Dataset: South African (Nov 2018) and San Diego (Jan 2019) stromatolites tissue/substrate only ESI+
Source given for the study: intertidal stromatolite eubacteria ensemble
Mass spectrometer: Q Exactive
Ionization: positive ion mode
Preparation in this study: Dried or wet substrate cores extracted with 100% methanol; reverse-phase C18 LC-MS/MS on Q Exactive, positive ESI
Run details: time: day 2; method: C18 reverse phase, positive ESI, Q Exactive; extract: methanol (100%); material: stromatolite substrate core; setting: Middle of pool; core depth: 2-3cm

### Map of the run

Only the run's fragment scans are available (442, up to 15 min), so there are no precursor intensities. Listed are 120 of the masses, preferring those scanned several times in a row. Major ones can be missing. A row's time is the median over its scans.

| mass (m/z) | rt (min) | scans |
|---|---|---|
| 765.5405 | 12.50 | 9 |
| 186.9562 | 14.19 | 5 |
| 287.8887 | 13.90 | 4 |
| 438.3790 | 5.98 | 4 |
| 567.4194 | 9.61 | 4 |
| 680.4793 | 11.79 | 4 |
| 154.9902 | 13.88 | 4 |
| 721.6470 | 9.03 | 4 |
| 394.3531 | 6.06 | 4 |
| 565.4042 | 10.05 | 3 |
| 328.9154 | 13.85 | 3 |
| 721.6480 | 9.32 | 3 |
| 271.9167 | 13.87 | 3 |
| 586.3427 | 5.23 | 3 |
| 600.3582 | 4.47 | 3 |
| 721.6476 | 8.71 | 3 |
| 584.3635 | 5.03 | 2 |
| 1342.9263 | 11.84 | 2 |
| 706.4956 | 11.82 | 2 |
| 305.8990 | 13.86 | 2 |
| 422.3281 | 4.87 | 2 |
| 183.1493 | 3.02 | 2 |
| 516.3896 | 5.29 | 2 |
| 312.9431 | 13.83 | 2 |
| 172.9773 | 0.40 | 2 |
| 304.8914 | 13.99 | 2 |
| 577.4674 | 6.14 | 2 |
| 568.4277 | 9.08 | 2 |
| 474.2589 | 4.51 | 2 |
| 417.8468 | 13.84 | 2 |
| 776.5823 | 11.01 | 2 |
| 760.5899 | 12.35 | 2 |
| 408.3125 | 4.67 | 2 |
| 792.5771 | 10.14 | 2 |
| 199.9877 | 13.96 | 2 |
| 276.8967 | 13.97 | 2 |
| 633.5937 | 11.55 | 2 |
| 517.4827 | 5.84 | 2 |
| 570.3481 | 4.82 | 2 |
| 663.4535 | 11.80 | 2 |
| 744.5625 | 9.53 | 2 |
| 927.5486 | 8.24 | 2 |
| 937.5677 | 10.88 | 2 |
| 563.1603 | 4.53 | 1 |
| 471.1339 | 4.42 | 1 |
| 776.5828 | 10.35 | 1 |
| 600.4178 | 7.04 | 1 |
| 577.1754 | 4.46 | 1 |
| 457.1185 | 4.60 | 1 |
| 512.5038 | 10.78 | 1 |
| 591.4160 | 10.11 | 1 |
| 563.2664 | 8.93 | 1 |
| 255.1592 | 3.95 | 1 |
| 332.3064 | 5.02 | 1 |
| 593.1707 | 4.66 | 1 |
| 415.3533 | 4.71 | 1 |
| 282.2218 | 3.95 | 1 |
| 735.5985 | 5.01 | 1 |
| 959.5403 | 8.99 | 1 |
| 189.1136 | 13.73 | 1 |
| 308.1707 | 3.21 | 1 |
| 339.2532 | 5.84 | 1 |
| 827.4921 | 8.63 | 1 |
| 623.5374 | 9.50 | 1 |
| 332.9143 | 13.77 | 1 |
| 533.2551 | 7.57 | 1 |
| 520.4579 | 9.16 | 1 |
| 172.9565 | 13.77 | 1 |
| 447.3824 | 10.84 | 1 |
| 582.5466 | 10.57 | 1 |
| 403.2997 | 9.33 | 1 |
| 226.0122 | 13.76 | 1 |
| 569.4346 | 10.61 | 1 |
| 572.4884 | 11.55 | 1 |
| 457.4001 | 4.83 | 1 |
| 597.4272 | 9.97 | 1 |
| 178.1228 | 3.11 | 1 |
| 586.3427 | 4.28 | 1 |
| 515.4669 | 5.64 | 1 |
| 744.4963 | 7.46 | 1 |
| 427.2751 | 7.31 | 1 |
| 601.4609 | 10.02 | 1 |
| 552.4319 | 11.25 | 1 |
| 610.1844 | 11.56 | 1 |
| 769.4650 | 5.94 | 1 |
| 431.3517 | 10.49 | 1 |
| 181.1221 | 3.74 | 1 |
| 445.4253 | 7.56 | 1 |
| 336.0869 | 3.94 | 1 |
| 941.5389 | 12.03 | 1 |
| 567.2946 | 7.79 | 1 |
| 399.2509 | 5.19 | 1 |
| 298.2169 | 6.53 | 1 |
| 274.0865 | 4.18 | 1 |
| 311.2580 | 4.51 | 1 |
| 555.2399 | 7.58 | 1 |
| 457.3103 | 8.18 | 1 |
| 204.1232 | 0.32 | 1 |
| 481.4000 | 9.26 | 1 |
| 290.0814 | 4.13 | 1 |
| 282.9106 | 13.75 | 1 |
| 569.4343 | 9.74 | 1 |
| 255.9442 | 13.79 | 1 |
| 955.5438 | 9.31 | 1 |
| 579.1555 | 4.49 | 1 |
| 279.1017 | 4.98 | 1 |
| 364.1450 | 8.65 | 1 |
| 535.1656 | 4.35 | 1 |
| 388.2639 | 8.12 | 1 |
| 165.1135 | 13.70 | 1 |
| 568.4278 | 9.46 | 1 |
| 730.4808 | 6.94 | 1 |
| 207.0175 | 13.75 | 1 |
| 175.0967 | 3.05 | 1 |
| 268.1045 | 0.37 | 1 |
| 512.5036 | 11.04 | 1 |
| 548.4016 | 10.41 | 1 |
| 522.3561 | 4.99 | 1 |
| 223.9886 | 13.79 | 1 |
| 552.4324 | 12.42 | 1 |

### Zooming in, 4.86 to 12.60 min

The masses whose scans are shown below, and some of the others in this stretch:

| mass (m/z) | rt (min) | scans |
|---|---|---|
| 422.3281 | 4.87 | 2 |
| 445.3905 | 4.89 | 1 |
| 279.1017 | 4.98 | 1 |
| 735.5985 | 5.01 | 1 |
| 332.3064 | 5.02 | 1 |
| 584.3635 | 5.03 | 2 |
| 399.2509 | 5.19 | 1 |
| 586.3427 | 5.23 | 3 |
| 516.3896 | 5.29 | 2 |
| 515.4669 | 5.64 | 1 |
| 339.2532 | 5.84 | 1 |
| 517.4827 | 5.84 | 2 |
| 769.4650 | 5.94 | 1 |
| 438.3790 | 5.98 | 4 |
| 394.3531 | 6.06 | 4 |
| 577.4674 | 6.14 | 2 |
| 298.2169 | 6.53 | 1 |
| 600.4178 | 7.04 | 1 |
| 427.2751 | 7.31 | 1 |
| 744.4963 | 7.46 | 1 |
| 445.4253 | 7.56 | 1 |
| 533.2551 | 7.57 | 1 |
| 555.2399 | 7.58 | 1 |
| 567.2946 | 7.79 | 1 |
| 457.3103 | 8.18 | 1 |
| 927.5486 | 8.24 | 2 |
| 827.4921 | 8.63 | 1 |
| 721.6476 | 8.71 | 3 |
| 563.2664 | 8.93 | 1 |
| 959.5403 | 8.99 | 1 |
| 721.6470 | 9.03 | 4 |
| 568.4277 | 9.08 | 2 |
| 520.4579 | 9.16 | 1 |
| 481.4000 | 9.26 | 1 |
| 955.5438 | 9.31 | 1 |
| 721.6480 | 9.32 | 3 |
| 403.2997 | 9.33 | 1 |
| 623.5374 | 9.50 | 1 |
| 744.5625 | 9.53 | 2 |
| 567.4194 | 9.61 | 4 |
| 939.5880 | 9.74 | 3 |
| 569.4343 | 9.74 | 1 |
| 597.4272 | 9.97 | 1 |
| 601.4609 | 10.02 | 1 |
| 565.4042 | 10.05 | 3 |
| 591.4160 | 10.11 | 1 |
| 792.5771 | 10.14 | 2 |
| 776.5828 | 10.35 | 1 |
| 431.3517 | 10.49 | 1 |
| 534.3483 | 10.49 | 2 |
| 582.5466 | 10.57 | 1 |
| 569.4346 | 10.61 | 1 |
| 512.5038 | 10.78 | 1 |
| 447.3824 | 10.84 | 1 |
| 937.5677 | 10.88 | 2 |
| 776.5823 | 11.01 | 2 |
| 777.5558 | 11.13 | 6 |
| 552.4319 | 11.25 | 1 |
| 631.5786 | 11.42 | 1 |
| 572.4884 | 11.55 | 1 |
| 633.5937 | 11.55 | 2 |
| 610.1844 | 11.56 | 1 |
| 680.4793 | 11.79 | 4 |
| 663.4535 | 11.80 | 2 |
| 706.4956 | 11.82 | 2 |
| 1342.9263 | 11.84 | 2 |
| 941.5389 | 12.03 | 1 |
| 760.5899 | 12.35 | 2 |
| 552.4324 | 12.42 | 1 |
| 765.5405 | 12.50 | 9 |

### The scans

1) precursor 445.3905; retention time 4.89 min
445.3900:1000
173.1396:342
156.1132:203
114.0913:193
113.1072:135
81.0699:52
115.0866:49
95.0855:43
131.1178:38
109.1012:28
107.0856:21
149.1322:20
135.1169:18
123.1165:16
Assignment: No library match. Tentative formulas, best first: C27H49N4O+, score 0.73. If right, neutral C27H48N4O, [M+H]+. Under C27H49N4O+: fragments: 173.1396 C7H17N4O+, 156.1132 C7H14N3O+, 149.1322 C11H17+, 135.1169 C10H15+, 131.1178 C6H15N2O+, 123.1165 C9H15+, 115.0866 C5H11N2O+, 114.0913 C6H12NO+, 113.1072 C6H13N2+, 109.1012 C8H13+, 107.0856 C8H11+, 95.0855 C7H11+, 81.0699 C6H9+.

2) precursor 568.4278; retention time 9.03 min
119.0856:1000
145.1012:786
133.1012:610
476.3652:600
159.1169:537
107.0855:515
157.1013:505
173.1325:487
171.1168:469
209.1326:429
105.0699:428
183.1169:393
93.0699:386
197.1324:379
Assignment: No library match. Tentative formulas, best first: C36H59NO2P+, score 0.13. By mass alone: 173.1325 C13H17+, 171.1168 C13H15+, 159.1169 C12H15+, 157.1013 C12H13+, 145.1012 C11H13+, 133.1012 C10H13+, 119.0856 C9H11+, 107.0855 C8H11+, 105.0699 C8H9+, 93.0699 C7H9+.

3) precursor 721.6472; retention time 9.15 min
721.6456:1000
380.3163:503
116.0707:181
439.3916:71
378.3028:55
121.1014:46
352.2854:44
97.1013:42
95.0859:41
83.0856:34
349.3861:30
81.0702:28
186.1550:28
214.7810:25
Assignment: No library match. Tentative formulas, best first: C44H85N2O5+, score 0.24. By mass alone: 121.1014 C9H13+, 116.0707 C5H10NO2+, 97.1013 C7H13+, 95.0859 C7H11+, 83.0856 C6H11+, 81.0702 C6H9+.

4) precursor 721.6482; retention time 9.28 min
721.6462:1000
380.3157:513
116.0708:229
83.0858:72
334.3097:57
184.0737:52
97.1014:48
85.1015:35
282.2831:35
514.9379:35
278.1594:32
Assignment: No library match. Tentative formulas, best first: C44H85N2O5+, score 0.11. By mass alone: 116.0708 C5H10NO2+, 97.1014 C7H13+, 85.1015 C6H13+, 83.0858 C6H11+.

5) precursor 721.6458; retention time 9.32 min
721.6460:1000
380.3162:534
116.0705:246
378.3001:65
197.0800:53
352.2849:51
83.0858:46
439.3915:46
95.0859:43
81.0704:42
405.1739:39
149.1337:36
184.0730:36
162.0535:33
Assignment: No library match. Tentative formulas, best first: C44H85N2O5+, score 0.41. By mass alone: 116.0705 C5H10NO2+, 95.0859 C7H11+, 83.0858 C6H11+, 81.0704 C6H9+.

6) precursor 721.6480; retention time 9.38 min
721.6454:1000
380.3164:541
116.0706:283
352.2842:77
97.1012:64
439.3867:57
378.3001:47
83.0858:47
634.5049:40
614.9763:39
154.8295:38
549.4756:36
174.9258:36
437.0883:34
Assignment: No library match. No formula scored well. By mass alone: 116.0706 C5H10NO2+, 97.1012 C7H13+, 83.0858 C6H11+.

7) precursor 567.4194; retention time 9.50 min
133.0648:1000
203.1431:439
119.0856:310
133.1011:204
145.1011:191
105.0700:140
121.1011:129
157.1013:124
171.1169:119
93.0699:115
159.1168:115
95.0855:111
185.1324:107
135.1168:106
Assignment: C40H55O2+; most likely C40H54O2 as [M+H]+. No structure assigned. Estimated probability 0.94.
Annotated peaks: 203.1431 C14H19O+ | 185.1324 C14H17+ | 171.1169 C13H15+ | 159.1168 C12H15+ | 157.1013 C12H13+ | 145.1011 C11H13+ | 135.1168 C10H15+ | 133.1011 C10H13+ | 133.0648 C9H9O+ | 121.1011 C9H13+ | 119.0856 C9H11+ | 105.0700 C8H9+ | 95.0855 C7H11+ | 93.0699 C7H9+
Ranked candidates for C40H54O2 [M+H]+: 3'-Hydroxyechinenone, CC(C=CC=C(C)C=CC1=C(C)CC(O)CC1(C)C)=CC=CC=C(C)C=CC=C(C)C=CC1=C(C)C(=O)CCC1(C)C, p=0.17 | 4'-hydroxyechinenone, CC(C=CC=C(C)C=CC1=C(C)C(=O)CCC1(C)C)=CC=CC=C(C)C=CC=C(C)C=CC1=C(C)C(O)CCC1(C)C, p=0.10 | CC(C=CC=C(C)C=CC1=C(C)C(=O)CCC1(C)C)=CC=CC=C(C)C=CC=C(C)C=CC1=C(C)CCC(O)C1(C)C, p=0.04 | not listed, p=0.69

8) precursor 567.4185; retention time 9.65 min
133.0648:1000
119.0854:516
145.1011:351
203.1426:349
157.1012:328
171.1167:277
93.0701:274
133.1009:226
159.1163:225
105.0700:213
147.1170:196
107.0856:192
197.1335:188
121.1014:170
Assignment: C40H55O2+; most likely C40H54O2 as [M+H]+. No structure assigned. Estimated probability 0.91.
Annotated peaks: 203.1426 C14H19O+ | 197.1335 C15H17+ | 171.1167 C13H15+ | 159.1163 C12H15+ | 157.1012 C12H13+ | 147.1170 C11H15+ | 145.1011 C11H13+ | 133.1009 C10H13+ | 133.0648 C9H9O+ | 121.1014 C9H13+ | 119.0854 C9H11+ | 107.0856 C8H11+ | 105.0700 C8H9+ | 93.0701 C7H9+
Ranked candidates for C40H54O2 [M+H]+: 3'-Hydroxyechinenone, CC(C=CC=C(C)C=CC1=C(C)CC(O)CC1(C)C)=CC=CC=C(C)C=CC=C(C)C=CC1=C(C)C(=O)CCC1(C)C, p=0.17 | 4'-hydroxyechinenone, CC(C=CC=C(C)C=CC1=C(C)C(=O)CCC1(C)C)=CC=CC=C(C)C=CC=C(C)C=CC1=C(C)C(O)CCC1(C)C, p=0.10 | CC(C=CC=C(C)C=CC1=C(C)C(=O)CCC1(C)C)=CC=CC=C(C)C=CC=C(C)C=CC1=C(C)CCC(O)C1(C)C, p=0.04 | not listed, p=0.69

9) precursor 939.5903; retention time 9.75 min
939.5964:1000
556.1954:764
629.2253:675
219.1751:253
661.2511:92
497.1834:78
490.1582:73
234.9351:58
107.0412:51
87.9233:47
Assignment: Ion formula probably C56H84NaO10+. Another ion of the same compound would help confirm this. Much of the strong signal is not assigned to this ion.

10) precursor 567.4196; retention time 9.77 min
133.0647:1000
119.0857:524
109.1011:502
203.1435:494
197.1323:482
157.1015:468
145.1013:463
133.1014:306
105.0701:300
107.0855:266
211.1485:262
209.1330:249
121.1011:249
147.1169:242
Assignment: C40H55O2+; most likely C40H54O2 as [M+H]+. No structure assigned. Estimated probability 0.93.
Annotated peaks: 211.1485 C16H19+ | 209.1330 C16H17+ | 203.1435 C14H19O+ | 197.1323 C15H17+ | 157.1015 C12H13+ | 147.1169 C11H15+ | 145.1013 C11H13+ | 133.1014 C10H13+ | 133.0647 C9H9O+ | 121.1011 C9H13+ | 119.0857 C9H11+ | 109.1011 C8H13+ | 107.0855 C8H11+ | 105.0701 C8H9+
Ranked candidates for C40H54O2 [M+H]+: 3'-Hydroxyechinenone, CC(C=CC=C(C)C=CC1=C(C)CC(O)CC1(C)C)=CC=CC=C(C)C=CC=C(C)C=CC1=C(C)C(=O)CCC1(C)C, p=0.17 | 4'-hydroxyechinenone, CC(C=CC=C(C)C=CC1=C(C)C(=O)CCC1(C)C)=CC=CC=C(C)C=CC=C(C)C=CC1=C(C)C(O)CCC1(C)C, p=0.10 | CC(C=CC=C(C)C=CC1=C(C)C(=O)CCC1(C)C)=CC=CC=C(C)C=CC=C(C)C=CC1=C(C)CCC(O)C1(C)C, p=0.04 | not listed, p=0.69

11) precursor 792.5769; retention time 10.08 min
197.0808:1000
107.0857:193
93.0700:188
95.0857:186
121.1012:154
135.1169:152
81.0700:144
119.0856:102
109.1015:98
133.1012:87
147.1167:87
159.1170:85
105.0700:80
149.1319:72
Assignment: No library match. No formula scored well. By mass alone: 159.1170 C12H15+, 149.1319 C11H17+, 147.1167 C11H15+, 135.1169 C10H15+, 133.1012 C10H13+, 121.1012 C9H13+, 119.0856 C9H11+, 109.1015 C8H13+, 107.0857 C8H11+, 105.0700 C8H9+, 95.0857 C7H11+, 93.0700 C7H9+, 81.0700 C6H9+.

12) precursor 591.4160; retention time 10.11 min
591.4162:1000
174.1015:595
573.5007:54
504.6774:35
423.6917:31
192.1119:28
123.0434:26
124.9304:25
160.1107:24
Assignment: Ion formula probably C40H56NaO2+. Another ion of the same compound would help confirm this. Estimated probability 0.74.
Annotated peaks: 591.4162 C40H56NaO2+ precursor | 123.0434 C7H7O2+

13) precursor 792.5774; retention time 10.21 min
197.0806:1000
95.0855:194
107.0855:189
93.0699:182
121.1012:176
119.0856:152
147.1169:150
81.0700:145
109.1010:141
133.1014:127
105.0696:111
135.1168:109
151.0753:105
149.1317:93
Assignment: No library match. No formula scored well. By mass alone: 149.1317 C11H17+, 147.1169 C11H15+, 135.1168 C10H15+, 133.1014 C10H13+, 121.1012 C9H13+, 119.0856 C9H11+, 109.1010 C8H13+, 107.0855 C8H11+, 105.0696 C8H9+, 95.0855 C7H11+, 93.0699 C7H9+, 81.0700 C6H9+.

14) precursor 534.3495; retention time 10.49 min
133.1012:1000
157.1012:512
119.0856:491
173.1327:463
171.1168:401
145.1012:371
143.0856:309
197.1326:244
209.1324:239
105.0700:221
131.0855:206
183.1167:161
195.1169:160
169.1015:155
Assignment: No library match. Tentative formulas, best first: C35H49ClNO+, score 0.11. By mass alone: 173.1327 C13H17+, 171.1168 C13H15+, 169.1015 C13H13+, 157.1012 C12H13+, 145.1012 C11H13+, 143.0856 C11H11+, 133.1012 C10H13+, 131.0855 C10H11+, 119.0856 C9H11+, 105.0700 C8H9+.

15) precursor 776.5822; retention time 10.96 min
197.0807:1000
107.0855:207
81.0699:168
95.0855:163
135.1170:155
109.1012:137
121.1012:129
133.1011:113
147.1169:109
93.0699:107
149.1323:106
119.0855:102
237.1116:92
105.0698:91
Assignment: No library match. No formula scored well. By mass alone: 149.1323 C11H17+, 147.1169 C11H15+, 135.1170 C10H15+, 133.1011 C10H13+, 121.1012 C9H13+, 119.0855 C9H11+, 109.1012 C8H13+, 107.0855 C8H11+, 105.0698 C8H9+, 95.0855 C7H11+, 93.0699 C7H9+, 81.0699 C6H9+.

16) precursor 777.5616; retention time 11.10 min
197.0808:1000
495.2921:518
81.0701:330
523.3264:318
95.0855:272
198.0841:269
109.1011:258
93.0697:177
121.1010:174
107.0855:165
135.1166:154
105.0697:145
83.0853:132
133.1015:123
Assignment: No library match. No formula scored well. By mass alone: 135.1166 C10H15+, 133.1015 C10H13+, 121.1010 C9H13+, 109.1011 C8H13+, 107.0855 C8H11+, 105.0697 C8H9+, 95.0855 C7H11+, 93.0697 C7H9+, 83.0853 C6H11+, 81.0701 C6H9+.

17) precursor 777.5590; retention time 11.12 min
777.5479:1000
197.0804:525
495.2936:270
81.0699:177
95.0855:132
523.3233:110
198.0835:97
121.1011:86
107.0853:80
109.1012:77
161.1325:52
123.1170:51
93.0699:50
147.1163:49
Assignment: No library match. No formula scored well. By mass alone: 161.1325 C12H17+, 147.1163 C11H15+, 123.1170 C9H15+, 121.1011 C9H13+, 109.1012 C8H13+, 107.0853 C8H11+, 95.0855 C7H11+, 93.0699 C7H9+, 81.0699 C6H9+.

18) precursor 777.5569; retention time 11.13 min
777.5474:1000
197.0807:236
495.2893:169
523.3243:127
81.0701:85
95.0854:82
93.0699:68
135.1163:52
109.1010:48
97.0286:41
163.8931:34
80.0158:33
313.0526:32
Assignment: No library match. No formula scored well. By mass alone: 135.1163 C10H15+, 109.1010 C8H13+, 97.0286 C5H5O2+, 95.0854 C7H11+, 93.0699 C7H9+, 81.0701 C6H9+.

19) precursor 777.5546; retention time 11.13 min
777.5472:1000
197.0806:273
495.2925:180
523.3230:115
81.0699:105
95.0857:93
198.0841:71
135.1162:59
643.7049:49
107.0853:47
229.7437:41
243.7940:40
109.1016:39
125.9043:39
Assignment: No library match. No formula scored well. By mass alone: 135.1162 C10H15+, 109.1016 C8H13+, 107.0853 C8H11+, 95.0857 C7H11+, 81.0699 C6H9+.

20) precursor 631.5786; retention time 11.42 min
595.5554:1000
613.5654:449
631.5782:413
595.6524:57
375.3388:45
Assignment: Ion formula probably C40H75N2O3+. Estimated probability 0.79.
Annotated peaks: 631.5782 C40H75N2O3+ precursor | 613.5654 C40H73N2O2+ | 595.5554 C40H71N2O+ | 375.3388 C24H43N2O+

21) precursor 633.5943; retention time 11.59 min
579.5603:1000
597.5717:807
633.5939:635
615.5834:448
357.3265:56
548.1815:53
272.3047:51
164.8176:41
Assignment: Ion formula probably C40H77N2O3+. Estimated probability 0.61.
Annotated peaks: 633.5939 C40H77N2O3+ precursor | 615.5834 C40H75N2O2+ | 597.5717 C40H73N2O+ | 579.5603 C40H71N2+

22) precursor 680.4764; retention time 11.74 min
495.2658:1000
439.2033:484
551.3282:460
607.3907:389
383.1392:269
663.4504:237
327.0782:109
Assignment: [M+NH4]+ of C42H63O4P, probably Tris(2,4-di-tert-butylphenyl)phosphate, CC(C)(C)c1ccc(OP(=O)(Oc2ccc(C(C)(C)C)cc2C(C)(C)C)Oc2ccc(C(C)(C)C)cc2C(C)(C)C)c(C(C)(C)C)c1. Estimated probability 0.84. Class: Organic phosphoric acids and derivatives.
Annotated peaks: 663.4504 C42H64O4P+ | 607.3907 C38H56O4P+ | 551.3282 C34H48O4P+ | 495.2658 C30H40O4P+ | 439.2033 C26H32O4P+ | 383.1392 C22H24O4P+ | 327.0782 C18H16O4P+
Ranked candidates for C42H63O4P [M+NH4]+: Tris(2,4-di-tert-butylphenyl)phosphate, CC(C)(C)c1ccc(OP(=O)(Oc2ccc(C(C)(C)C)cc2C(C)(C)C)Oc2ccc(C(C)(C)C)cc2C(C)(C)C)c(C(C)(C)C)c1, p=0.84 | not listed, p=0.16

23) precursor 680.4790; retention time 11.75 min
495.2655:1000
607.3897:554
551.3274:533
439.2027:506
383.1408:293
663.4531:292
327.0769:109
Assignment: [M+NH4]+ of C42H63O4P, probably Tris(2,4-di-tert-butylphenyl)phosphate, CC(C)(C)c1ccc(OP(=O)(Oc2ccc(C(C)(C)C)cc2C(C)(C)C)Oc2ccc(C(C)(C)C)cc2C(C)(C)C)c(C(C)(C)C)c1. Estimated probability 0.84.
Annotated peaks: 663.4531 C42H64O4P+ | 607.3897 C38H56O4P+ | 551.3274 C34H48O4P+ | 495.2655 C30H40O4P+ | 439.2027 C26H32O4P+ | 383.1408 C22H24O4P+ | 327.0769 C18H16O4P+
Ranked candidates for C42H63O4P [M+NH4]+: Tris(2,4-di-tert-butylphenyl)phosphate, CC(C)(C)c1ccc(OP(=O)(Oc2ccc(C(C)(C)C)cc2C(C)(C)C)Oc2ccc(C(C)(C)C)cc2C(C)(C)C)c(C(C)(C)C)c1, p=0.84 | not listed, p=0.16

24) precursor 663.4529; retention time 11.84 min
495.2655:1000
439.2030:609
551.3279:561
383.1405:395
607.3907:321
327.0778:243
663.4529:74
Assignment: Elutes with scan 22, and together they fit one molecule, C42H63O4P, as [M+NH4]+ there and [M+H]+ here. Tris(2,4-di-tert-butylphenyl)phosphate, C42H63O4P, [M+H]+, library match (level 2). SMILES CC(C)(C)c1ccc(OP(=O)(Oc2ccc(C(C)(C)C)cc2C(C)(C)C)Oc2ccc(C(C)(C)C)cc2C(C)(C)C)c(C(C)(C)C)c1.
Annotated peaks: 663.4529 C42H64O4P+ precursor | 607.3907 C38H56O4P+ | 551.3279 C34H48O4P+ | 495.2655 C30H40O4P+ | 439.2030 C26H32O4P+ | 383.1405 C22H24O4P+

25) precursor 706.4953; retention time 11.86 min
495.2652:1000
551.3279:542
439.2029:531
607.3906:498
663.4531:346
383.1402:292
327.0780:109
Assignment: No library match. Tentative formulas, best first: C46H64N3O3+, score 0.13.

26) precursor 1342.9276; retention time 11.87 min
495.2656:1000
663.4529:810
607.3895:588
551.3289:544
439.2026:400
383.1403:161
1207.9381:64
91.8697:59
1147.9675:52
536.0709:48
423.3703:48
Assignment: Appears at about the same time as scan 22, and together they fit one molecule, C42H63O4P, as [M+NH4]+ there and [2M+NH4]+ here. That would make the ion C84H130NO8P2+.

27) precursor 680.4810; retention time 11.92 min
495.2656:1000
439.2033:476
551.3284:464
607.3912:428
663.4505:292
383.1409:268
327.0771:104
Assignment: [M+NH4]+ of C42H63O4P, probably Tris(2,4-di-tert-butylphenyl)phosphate, CC(C)(C)c1ccc(OP(=O)(Oc2ccc(C(C)(C)C)cc2C(C)(C)C)Oc2ccc(C(C)(C)C)cc2C(C)(C)C)c(C(C)(C)C)c1. Estimated probability 0.84.
Annotated peaks: 663.4505 C42H64O4P+ | 607.3912 C38H56O4P+ | 551.3284 C34H48O4P+ | 495.2656 C30H40O4P+ | 439.2033 C26H32O4P+ | 383.1409 C22H24O4P+ | 327.0771 C18H16O4P+
Ranked candidates for C42H63O4P [M+NH4]+: Tris(2,4-di-tert-butylphenyl)phosphate, CC(C)(C)c1ccc(OP(=O)(Oc2ccc(C(C)(C)C)cc2C(C)(C)C)Oc2ccc(C(C)(C)C)cc2C(C)(C)C)c(C(C)(C)C)c1, p=0.84 | not listed, p=0.16

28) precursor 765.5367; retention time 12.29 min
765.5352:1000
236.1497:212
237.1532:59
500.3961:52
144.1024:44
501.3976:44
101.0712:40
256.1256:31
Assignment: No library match. No formula scored well. By mass alone: 144.1024 C7H14NO2+, 101.0712 C4H9N2O+.

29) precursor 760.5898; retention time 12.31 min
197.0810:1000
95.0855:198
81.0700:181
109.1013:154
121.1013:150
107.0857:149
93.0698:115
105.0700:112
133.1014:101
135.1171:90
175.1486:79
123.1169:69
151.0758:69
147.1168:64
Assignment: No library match. No formula scored well. By mass alone: 151.0758 C9H11O2+, 147.1168 C11H15+, 135.1171 C10H15+, 133.1014 C10H13+, 123.1169 C9H15+, 121.1013 C9H13+, 109.1013 C8H13+, 107.0857 C8H11+, 105.0700 C8H9+, 95.0855 C7H11+, 93.0698 C7H9+, 81.0700 C6H9+.

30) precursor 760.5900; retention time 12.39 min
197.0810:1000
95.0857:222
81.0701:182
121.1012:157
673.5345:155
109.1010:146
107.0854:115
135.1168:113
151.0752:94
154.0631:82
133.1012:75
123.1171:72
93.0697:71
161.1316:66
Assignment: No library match. No formula scored well. By mass alone: 135.1168 C10H15+, 133.1012 C10H13+, 123.1171 C9H15+, 121.1012 C9H13+, 109.1010 C8H13+, 107.0854 C8H11+, 95.0857 C7H11+, 93.0697 C7H9+, 81.0701 C6H9+.

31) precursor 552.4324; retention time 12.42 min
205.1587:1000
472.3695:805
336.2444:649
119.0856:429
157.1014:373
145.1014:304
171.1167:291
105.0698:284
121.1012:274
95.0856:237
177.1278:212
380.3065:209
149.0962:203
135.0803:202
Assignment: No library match. No formula scored well. By mass alone: 171.1167 C13H15+, 157.1014 C12H13+, 149.0962 C10H13O+, 145.1014 C11H13+, 121.1012 C9H13+, 119.0856 C9H11+, 105.0698 C8H9+, 95.0856 C7H11+.

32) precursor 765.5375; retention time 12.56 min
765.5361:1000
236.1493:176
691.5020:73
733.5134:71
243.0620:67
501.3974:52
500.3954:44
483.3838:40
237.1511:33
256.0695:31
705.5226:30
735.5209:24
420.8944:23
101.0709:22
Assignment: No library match. No formula scored well. Neutral losses: CH4O to 733.5134. By mass alone: 101.0709 C4H9N2O+.

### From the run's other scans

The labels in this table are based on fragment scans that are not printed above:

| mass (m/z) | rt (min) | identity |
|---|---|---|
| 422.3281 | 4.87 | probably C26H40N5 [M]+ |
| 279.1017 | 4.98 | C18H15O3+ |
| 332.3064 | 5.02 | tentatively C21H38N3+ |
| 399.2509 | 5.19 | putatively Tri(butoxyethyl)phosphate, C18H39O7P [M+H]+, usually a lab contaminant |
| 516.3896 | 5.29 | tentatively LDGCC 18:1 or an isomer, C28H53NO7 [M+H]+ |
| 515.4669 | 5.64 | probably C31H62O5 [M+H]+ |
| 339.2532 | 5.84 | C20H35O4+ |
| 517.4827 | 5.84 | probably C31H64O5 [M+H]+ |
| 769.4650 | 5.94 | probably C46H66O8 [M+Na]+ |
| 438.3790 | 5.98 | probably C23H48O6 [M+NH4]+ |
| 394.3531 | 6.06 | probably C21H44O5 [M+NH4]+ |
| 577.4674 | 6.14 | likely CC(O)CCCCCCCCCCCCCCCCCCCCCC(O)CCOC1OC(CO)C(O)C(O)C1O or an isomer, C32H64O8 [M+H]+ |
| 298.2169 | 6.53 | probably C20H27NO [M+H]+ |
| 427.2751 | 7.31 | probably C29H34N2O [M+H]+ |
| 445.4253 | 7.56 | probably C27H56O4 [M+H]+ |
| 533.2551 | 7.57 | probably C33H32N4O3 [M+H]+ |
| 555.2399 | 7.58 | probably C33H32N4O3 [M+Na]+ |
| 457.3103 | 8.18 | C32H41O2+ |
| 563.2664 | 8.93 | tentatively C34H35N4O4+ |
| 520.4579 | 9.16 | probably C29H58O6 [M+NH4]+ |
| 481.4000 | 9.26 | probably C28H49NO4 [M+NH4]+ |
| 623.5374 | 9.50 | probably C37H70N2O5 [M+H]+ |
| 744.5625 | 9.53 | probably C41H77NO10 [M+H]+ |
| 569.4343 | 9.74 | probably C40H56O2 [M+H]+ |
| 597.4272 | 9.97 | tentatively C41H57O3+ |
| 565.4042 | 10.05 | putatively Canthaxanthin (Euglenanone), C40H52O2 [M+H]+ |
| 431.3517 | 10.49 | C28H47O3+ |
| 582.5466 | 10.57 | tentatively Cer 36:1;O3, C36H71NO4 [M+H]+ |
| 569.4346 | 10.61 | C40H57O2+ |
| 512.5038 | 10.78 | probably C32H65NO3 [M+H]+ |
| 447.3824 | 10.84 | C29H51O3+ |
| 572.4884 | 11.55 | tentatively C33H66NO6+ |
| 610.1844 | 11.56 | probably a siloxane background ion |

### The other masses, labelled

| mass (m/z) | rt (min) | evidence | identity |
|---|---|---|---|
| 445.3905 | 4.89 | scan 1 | not assigned |
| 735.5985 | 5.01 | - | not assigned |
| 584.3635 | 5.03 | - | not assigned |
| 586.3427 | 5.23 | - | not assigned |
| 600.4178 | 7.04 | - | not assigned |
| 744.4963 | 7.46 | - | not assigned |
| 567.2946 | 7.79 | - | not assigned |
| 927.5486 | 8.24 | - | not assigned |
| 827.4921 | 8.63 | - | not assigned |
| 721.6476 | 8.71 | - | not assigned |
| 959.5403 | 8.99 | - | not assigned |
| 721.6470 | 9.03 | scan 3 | not assigned |
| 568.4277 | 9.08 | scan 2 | not assigned |
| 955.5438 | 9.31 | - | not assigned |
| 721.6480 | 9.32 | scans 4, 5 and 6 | not assigned |
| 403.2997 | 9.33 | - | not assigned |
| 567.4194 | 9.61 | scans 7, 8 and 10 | probably C40H54O2 [M+H]+ |
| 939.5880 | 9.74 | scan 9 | tentatively C56H84NaO10+ (the spectrum may be mixed) |
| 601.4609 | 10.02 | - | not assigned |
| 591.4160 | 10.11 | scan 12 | tentatively C40H56NaO2+ |
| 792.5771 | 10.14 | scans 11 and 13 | not assigned |
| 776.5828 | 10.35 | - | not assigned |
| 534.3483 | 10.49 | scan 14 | not assigned |
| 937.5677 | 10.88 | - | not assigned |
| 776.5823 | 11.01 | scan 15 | not assigned |
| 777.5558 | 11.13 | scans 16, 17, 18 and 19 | not assigned |
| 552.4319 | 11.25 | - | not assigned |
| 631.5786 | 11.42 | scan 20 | tentatively C40H75N2O3+ |
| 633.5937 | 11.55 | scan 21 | tentatively C40H77N2O3+ |
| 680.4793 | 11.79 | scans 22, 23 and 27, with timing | probably [M+NH4]+ of the molecule that gives 663.4535 (putatively Tris(2,4-di-tert-butylphenyl)phosphate), usually a lab contaminant |
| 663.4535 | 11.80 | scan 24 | putatively Tris(2,4-di-tert-butylphenyl)phosphate, C42H63O4P [M+H]+, usually a lab contaminant |
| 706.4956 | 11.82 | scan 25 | not assigned |
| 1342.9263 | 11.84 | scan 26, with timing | probably [2M+NH4]+ of the molecule that gives 663.4535 (putatively Tris(2,4-di-tert-butylphenyl)phosphate), usually a lab contaminant |
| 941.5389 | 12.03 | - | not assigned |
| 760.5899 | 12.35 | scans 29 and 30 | not assigned |
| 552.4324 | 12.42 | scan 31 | not assigned |
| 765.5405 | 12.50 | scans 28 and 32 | not assigned |

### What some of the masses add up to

- At 11.80 min, 3 masses probably come from one molecule, putatively Tris(2,4-di-tert-butylphenyl)phosphate (C42H63O4P), usually a lab contaminant: 663.4535 [M+H]+, 680.4793 [M+NH4]+ and 1342.9263 [2M+NH4]+.